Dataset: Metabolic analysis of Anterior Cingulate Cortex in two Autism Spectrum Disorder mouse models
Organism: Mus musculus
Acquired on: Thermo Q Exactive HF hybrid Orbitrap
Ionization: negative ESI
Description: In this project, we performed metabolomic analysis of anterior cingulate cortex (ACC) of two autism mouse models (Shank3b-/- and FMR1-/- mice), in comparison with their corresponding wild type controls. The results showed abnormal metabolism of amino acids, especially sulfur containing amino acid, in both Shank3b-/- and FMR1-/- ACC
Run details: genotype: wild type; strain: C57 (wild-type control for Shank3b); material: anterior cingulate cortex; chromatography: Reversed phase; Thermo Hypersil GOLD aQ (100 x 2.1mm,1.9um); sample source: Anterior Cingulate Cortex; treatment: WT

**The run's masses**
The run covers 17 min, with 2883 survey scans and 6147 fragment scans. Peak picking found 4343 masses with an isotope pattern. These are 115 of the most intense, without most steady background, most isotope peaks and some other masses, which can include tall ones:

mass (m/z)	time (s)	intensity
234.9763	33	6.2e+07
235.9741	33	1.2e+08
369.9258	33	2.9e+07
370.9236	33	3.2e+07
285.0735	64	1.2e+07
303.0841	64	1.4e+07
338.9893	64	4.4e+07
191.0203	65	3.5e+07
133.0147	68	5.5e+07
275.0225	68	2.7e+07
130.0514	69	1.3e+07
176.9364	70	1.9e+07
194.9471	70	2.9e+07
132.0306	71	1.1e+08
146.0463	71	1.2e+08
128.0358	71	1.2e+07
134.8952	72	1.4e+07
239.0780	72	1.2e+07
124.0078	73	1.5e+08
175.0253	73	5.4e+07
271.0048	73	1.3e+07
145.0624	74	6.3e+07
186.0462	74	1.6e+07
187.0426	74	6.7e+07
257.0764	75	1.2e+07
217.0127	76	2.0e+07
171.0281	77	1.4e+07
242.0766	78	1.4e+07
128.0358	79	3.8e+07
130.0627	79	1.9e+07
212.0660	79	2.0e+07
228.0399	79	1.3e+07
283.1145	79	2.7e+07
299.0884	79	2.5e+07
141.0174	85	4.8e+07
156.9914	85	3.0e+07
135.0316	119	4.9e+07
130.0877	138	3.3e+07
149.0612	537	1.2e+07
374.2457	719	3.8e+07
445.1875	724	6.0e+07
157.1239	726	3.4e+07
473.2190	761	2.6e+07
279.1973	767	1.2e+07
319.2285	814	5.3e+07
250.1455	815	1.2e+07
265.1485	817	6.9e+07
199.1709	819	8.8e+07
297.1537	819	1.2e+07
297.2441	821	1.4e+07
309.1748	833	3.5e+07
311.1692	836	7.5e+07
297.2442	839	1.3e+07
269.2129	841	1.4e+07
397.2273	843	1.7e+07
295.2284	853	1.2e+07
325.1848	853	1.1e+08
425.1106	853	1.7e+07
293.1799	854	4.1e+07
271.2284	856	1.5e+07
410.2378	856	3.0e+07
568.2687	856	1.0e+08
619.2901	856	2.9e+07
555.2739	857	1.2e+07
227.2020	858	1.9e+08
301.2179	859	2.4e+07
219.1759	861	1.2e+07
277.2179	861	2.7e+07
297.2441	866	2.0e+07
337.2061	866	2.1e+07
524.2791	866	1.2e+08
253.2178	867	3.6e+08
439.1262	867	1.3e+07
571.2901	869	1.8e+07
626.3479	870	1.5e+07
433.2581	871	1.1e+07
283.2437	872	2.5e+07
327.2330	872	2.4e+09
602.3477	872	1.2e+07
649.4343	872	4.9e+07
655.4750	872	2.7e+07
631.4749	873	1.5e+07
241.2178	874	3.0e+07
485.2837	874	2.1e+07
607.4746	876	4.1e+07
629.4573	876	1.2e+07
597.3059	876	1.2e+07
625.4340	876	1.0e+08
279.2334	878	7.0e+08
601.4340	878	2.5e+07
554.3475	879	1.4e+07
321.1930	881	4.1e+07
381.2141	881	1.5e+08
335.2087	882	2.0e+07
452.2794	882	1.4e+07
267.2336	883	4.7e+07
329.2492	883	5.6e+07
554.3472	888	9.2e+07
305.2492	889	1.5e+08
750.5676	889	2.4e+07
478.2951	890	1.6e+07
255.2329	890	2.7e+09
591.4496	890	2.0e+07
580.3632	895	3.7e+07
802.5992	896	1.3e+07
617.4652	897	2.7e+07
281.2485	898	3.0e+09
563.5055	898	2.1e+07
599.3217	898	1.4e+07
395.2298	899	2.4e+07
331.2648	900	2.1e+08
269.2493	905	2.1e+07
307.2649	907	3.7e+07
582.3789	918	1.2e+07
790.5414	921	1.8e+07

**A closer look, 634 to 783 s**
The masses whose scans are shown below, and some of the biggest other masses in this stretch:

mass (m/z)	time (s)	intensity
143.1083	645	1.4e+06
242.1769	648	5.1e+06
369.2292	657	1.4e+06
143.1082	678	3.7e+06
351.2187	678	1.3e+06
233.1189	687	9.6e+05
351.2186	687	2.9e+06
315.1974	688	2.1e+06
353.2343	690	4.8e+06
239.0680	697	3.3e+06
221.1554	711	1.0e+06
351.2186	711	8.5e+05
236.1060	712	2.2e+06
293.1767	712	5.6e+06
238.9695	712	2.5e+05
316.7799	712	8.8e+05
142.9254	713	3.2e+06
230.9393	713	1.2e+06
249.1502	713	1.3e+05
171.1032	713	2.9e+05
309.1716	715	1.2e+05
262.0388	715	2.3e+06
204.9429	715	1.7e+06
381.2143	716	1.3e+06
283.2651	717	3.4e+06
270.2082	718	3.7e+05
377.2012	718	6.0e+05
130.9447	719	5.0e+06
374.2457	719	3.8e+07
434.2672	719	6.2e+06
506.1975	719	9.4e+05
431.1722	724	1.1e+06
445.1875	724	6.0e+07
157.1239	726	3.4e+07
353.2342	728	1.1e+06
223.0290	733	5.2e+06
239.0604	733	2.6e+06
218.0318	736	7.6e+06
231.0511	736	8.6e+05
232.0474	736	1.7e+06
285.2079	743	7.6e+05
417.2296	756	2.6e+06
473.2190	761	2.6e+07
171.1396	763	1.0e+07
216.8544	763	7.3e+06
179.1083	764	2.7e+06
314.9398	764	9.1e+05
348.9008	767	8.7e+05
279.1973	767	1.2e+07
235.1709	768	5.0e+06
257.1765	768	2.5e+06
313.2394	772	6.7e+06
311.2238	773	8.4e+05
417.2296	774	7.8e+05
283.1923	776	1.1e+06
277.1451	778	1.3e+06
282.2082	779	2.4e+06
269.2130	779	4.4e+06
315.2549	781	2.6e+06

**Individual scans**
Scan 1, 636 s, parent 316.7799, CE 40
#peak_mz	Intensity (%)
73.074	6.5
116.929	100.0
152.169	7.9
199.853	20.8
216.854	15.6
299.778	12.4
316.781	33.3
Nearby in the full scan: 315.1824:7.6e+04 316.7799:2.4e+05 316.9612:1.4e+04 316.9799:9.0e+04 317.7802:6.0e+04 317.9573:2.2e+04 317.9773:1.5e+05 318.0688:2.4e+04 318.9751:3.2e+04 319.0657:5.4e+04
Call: Likely inorganic or metal-containing ion.

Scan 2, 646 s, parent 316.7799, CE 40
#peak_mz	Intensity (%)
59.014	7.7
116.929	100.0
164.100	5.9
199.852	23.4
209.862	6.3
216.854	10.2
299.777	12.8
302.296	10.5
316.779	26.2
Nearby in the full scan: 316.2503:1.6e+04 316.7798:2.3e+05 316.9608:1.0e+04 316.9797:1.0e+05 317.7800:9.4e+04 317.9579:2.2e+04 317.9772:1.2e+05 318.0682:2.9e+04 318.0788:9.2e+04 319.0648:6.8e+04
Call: Likely inorganic or metal-containing ion.

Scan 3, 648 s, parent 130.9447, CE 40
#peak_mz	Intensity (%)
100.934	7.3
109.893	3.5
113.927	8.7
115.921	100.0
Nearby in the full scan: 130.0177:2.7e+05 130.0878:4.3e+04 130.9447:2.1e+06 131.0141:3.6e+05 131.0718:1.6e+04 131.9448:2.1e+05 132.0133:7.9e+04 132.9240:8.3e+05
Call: Likely inorganic or metal-containing ion.

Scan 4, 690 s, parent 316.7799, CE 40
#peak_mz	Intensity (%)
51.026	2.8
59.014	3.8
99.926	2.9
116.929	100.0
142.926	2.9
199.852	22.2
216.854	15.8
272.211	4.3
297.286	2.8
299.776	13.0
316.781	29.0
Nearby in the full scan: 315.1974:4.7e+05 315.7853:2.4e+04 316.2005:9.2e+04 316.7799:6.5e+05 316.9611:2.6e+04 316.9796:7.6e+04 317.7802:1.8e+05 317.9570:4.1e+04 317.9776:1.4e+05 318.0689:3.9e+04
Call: Likely inorganic or metal-containing ion.

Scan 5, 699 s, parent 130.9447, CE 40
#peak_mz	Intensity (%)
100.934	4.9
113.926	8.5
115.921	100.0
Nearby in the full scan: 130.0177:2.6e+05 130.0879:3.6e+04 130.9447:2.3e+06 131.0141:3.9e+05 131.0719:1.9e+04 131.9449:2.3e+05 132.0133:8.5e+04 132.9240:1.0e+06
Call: Likely inorganic or metal-containing ion.

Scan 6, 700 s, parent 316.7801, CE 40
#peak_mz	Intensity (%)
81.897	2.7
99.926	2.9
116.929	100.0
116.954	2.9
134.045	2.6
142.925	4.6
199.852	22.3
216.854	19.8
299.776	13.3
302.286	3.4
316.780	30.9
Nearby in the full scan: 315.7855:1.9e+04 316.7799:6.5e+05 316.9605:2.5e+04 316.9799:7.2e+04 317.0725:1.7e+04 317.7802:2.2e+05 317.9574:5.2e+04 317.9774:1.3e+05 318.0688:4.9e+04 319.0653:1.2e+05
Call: Likely inorganic or metal-containing ion.

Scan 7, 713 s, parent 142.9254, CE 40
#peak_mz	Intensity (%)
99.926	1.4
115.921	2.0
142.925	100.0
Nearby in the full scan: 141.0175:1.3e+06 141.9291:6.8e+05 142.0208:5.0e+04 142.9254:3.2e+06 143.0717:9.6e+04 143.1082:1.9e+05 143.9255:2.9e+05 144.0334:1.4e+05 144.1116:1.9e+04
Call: Best ion formula, uncertain: C3BrN2-.

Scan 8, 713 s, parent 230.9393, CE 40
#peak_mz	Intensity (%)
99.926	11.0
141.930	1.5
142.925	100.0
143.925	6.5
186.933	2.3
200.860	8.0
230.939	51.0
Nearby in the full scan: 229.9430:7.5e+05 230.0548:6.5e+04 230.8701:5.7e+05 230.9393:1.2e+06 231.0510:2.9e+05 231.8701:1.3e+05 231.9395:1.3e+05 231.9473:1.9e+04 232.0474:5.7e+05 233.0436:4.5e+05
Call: Likely inorganic or metal-containing ion.

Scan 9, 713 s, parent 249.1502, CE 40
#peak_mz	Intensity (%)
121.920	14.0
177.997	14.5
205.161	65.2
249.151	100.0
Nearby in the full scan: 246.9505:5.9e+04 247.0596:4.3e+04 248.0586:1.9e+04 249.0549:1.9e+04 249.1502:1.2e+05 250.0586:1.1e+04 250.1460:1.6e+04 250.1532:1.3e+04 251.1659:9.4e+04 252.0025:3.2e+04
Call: The ion is C15H21O3-.
Chance of each structure for C15H22O3 [M-H]-:
  3,5-Di-Tert-Butyl-4-Hydroxybenzoic Acid, CC(C)(C)c1cc(C(=O)O)cc(C(C)(C)C)c1O: 25%
  none of these: 75%
Peaks:
  205.161 = C14H21O- (CO2 lost)
  249.151 = C15H21O3- precursor

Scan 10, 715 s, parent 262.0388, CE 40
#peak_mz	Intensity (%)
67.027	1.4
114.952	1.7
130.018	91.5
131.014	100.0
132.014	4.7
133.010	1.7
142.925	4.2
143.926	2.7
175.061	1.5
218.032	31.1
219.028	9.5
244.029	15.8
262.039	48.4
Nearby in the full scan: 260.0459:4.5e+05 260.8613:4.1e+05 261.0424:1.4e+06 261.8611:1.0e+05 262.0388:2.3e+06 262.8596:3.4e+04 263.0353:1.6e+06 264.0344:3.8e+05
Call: Likely metal adduct ion.

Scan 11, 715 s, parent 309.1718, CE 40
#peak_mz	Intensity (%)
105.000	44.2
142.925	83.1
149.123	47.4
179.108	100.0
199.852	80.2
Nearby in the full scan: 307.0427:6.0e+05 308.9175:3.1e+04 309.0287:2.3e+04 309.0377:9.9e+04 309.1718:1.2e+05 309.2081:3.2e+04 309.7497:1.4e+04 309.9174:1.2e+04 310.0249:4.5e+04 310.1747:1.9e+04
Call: Best ion formula, uncertain: C17H25O5-. Much of the strong signal is not assigned to this ion. The spectrum may be mixed.

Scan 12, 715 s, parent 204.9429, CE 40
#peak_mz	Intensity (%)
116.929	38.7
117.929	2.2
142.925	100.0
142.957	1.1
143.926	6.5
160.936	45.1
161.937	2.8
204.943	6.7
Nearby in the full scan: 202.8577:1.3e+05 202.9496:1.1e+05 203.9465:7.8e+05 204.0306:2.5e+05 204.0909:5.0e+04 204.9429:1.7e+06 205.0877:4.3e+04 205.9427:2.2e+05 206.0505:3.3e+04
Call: Likely inorganic or metal-containing ion.

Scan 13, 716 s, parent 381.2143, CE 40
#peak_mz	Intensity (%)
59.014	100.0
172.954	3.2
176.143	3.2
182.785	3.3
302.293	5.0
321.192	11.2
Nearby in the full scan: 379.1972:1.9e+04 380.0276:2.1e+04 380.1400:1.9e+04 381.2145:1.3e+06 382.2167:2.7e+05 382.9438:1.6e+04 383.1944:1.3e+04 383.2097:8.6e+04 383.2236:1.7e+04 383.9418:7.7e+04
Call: Best ion formula, uncertain: C17H33O9-. A better scan would help confirm this.
Peaks:
  59.014 = C2H3O2-
  321.192 = C15H29O7- (C2H4O2 lost)

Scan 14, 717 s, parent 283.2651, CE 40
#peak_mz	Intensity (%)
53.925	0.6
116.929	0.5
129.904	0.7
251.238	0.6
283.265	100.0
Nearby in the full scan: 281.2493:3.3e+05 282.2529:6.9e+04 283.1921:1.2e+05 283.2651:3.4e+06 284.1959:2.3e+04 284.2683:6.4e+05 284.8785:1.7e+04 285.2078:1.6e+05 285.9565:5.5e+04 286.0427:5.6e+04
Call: The ion is C18H35O2-.

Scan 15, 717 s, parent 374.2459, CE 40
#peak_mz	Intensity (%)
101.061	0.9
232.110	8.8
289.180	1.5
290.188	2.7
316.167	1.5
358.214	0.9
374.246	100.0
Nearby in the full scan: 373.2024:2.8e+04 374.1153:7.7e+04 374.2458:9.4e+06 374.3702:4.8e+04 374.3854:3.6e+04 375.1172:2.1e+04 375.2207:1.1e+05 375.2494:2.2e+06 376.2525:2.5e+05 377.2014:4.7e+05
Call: The ion is C21H32N3O3-. Likely class: Benzene and substituted derivatives.
Peaks:
  101.061 = C5H9O2-
  232.110 = C12H14N3O2- (C9H18O lost)
  289.180 = C16H23N3O2-•
  290.188 = C16H24N3O2- (C5H8O lost)
  316.167 = C17H22N3O3- (C4H10 lost)
  358.214 = C20H28N3O3- (CH4 lost)
  374.246 = C21H32N3O3- precursor

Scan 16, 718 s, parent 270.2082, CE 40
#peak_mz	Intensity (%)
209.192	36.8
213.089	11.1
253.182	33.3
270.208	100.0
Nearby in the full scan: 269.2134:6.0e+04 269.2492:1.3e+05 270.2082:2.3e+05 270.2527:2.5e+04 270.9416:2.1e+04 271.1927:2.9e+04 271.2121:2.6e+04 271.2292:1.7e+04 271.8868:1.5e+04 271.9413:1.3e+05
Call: The ion is C15H28NO3-.
Peaks:
  209.192 = C14H25O- (CH3NO2 lost)
  253.182 = C15H25O3- (NH3 lost)
  270.208 = C15H28NO3- precursor

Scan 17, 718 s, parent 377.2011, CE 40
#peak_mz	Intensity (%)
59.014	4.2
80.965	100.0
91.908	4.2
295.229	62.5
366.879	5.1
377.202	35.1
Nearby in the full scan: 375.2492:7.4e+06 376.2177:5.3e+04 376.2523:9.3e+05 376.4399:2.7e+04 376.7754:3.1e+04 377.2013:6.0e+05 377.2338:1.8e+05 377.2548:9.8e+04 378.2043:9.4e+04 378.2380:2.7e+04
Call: The ion is C18H33O6S-.
Peaks:
  59.014 = C2H3O2-
  80.965 = HO3S-
  295.229 = C18H31O3- (H2O3S lost)
  377.202 = C18H33O6S- precursor

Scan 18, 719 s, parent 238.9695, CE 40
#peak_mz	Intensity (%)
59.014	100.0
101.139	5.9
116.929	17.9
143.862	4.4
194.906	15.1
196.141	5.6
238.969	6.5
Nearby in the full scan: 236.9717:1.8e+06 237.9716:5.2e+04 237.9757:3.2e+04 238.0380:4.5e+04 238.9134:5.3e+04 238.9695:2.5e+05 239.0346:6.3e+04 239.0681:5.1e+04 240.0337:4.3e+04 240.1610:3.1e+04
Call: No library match. Tentative formulas, best first: C9H4ClN2O2S- 0.11.

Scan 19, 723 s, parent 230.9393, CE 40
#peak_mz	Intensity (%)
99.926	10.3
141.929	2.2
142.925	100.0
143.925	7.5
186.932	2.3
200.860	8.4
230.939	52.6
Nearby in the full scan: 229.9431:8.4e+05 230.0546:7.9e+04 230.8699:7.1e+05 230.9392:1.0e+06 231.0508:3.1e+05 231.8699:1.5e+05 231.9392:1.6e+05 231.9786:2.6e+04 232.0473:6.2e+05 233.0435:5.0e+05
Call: Likely inorganic or metal-containing ion. The spectrum may be mixed.

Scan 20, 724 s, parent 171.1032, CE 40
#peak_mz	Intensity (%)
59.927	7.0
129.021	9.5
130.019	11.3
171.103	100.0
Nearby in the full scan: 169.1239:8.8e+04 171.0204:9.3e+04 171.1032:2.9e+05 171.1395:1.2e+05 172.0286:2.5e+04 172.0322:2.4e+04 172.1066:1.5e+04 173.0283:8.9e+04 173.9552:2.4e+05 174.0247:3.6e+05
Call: Best ion formula, uncertain: C9H15O3-.

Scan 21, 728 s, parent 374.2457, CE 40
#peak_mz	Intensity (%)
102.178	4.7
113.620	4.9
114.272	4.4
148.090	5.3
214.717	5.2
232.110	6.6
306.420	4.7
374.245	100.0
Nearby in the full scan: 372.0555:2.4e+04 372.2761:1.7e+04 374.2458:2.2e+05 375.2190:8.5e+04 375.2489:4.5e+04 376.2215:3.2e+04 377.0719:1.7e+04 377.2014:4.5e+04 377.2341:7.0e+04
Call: Best ion formula, uncertain: C21H32N3O3-. A better scan would help confirm this.

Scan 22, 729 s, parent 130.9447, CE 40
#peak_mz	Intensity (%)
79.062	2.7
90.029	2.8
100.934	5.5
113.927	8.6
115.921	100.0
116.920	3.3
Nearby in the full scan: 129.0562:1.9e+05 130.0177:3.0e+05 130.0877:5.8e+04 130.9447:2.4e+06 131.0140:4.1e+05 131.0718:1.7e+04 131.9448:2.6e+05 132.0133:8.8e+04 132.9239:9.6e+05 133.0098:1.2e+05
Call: Likely inorganic or metal-containing ion.

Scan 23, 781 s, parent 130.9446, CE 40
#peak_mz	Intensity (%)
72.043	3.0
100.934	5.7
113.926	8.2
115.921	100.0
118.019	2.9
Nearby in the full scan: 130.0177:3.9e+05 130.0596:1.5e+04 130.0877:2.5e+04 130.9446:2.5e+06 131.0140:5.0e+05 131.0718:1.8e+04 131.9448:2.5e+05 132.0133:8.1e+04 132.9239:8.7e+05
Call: Likely inorganic or metal-containing ion.

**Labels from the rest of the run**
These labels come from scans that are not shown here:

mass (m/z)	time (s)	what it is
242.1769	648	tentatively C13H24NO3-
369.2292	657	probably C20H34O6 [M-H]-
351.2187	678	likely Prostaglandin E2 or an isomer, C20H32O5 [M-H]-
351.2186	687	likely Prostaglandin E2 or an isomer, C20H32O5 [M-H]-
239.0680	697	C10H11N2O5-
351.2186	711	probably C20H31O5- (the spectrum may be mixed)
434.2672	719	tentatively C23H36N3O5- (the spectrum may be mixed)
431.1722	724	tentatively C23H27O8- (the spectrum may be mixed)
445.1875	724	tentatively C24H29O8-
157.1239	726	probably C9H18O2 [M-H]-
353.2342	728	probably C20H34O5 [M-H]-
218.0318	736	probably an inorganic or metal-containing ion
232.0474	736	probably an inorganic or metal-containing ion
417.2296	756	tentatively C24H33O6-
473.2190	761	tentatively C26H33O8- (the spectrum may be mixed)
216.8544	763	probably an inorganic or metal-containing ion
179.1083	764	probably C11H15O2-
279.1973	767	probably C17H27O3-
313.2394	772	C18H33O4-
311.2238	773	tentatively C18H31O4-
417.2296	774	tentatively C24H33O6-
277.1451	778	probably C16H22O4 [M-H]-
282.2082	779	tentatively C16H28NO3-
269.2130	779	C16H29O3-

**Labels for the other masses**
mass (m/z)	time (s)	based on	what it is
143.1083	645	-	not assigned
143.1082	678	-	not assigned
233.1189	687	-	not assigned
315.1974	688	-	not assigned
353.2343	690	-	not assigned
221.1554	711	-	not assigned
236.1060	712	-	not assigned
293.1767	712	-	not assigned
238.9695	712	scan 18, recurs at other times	not assigned (perhaps background, or a peak's tail)
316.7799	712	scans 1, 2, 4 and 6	probably an inorganic or metal-containing ion
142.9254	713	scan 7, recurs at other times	tentatively C3BrN2- (perhaps background, or a peak's tail)
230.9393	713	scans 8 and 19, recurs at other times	probably an inorganic or metal-containing ion (perhaps background, or a peak's tail)
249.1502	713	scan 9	C15H21O3-
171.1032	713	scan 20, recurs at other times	tentatively C9H15O3- (perhaps background, or a peak's tail)
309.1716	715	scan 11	tentatively C17H25O5- (the spectrum may be mixed)
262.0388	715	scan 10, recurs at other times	probably a metal adduct ion (perhaps background, or a peak's tail)
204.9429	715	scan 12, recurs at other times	probably an inorganic or metal-containing ion (perhaps background, or a peak's tail)
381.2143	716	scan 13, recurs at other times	tentatively C17H33O9- (perhaps background, or a peak's tail)
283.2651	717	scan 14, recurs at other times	probably C18H35O2- (perhaps background, or a peak's tail)
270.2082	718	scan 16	C15H28NO3-
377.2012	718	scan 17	C18H33O6S-
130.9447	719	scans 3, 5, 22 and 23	probably an inorganic or metal-containing ion
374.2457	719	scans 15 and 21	C21H32N3O3-
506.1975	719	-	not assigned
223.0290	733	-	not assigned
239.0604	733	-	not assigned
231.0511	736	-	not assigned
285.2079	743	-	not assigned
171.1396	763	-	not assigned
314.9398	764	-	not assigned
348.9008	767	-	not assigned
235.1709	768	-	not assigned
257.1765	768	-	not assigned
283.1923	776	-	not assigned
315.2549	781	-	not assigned